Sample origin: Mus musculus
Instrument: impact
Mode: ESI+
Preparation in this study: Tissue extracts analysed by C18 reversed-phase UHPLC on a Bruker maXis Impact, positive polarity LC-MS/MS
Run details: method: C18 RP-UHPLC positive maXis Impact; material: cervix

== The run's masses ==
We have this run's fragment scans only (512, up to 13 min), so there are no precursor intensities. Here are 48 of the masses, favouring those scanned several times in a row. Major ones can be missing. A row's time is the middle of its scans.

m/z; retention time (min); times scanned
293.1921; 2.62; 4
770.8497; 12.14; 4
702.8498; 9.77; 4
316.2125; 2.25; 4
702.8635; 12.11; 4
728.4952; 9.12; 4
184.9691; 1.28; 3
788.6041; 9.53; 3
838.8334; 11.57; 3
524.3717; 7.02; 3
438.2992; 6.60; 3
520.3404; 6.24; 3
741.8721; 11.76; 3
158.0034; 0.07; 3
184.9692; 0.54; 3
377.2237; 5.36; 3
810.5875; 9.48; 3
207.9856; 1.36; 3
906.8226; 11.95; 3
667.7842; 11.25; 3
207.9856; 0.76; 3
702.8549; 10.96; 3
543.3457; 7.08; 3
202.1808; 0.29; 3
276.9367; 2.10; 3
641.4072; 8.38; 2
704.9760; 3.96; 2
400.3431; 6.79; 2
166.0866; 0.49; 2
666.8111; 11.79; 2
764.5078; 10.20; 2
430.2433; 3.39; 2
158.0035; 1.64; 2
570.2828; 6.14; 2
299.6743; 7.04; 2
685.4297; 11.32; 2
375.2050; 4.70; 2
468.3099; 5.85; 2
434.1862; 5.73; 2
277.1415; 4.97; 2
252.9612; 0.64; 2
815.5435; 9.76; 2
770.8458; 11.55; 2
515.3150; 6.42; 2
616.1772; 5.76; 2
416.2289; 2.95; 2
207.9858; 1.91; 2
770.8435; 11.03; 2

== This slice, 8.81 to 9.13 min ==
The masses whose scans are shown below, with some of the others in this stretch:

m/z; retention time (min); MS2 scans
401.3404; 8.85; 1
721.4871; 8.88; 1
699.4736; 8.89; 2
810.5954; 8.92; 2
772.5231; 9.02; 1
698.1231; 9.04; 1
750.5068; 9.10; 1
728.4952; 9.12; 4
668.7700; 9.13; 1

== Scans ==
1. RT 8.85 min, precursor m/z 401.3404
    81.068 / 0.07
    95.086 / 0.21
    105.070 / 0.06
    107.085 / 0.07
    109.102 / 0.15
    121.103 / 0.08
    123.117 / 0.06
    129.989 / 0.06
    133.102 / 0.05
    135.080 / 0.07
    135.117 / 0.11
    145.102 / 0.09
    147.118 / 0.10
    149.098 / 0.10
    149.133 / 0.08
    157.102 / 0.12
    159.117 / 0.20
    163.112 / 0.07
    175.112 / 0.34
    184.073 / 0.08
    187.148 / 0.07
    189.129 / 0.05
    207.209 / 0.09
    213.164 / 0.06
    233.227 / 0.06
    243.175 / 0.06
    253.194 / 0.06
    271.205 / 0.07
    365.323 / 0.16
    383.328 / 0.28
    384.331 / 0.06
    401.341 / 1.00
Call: Likely formula C27H44O2 ([M+H]+, ion C27H45O2+).
Annotated peaks:
- 401.341: precursor
- 271.205: C19H27O+
- 243.175: C17H23O+
- 233.227: C17H29+
- 213.164: C16H21+
- 187.148: C14H19+
- 175.112: C12H15O+
- 163.112: C11H15O+
- 159.117: C12H15+
- 157.102: C12H13+
- 149.133: C11H17+
- 147.118: C11H15+
- 145.102: C11H13+
- 135.117: C10H15+
- 133.102: C10H13+
- 123.117: C9H15+
- 109.102: C8H13+
- 105.070: C8H9+
- 95.086: C7H11+

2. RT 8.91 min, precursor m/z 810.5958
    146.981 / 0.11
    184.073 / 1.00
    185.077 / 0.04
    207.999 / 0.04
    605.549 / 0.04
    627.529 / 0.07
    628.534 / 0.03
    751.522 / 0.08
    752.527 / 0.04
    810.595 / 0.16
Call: The ion is C44H86NNaO8P+. Class: Glycerophospholipids.
Annotated peaks:
- 810.595: precursor
- 751.522: C41H77NaO8P+
- 207.999: C3H8NNaO6P+
- 146.981: C2H5NaO4P+

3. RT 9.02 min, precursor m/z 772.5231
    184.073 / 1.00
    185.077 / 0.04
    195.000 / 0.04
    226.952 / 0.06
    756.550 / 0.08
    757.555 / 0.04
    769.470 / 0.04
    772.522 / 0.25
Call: The ion is C43H76NNaO7P+. Another ion of the same compound would help confirm this.

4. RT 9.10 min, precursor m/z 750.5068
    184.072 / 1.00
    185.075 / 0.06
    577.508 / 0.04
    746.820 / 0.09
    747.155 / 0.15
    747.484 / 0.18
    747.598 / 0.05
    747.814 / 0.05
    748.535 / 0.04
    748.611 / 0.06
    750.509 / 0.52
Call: PC 34:6, C42H72NO8P, [M+H]+; phosphatidylcholine by its class-specific fragments. Sum composition; the individual chains are not resolved.

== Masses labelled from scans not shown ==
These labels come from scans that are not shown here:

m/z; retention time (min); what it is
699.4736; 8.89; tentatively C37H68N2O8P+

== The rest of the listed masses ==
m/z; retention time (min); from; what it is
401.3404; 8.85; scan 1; probably C27H44O2 [M+H]+
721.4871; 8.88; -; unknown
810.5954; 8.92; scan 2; C44H86NNaO8P+
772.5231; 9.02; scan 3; probably C43H76NNaO7P+
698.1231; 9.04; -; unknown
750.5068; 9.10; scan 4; PC 34:6, C42H72NO8P [M+H]+
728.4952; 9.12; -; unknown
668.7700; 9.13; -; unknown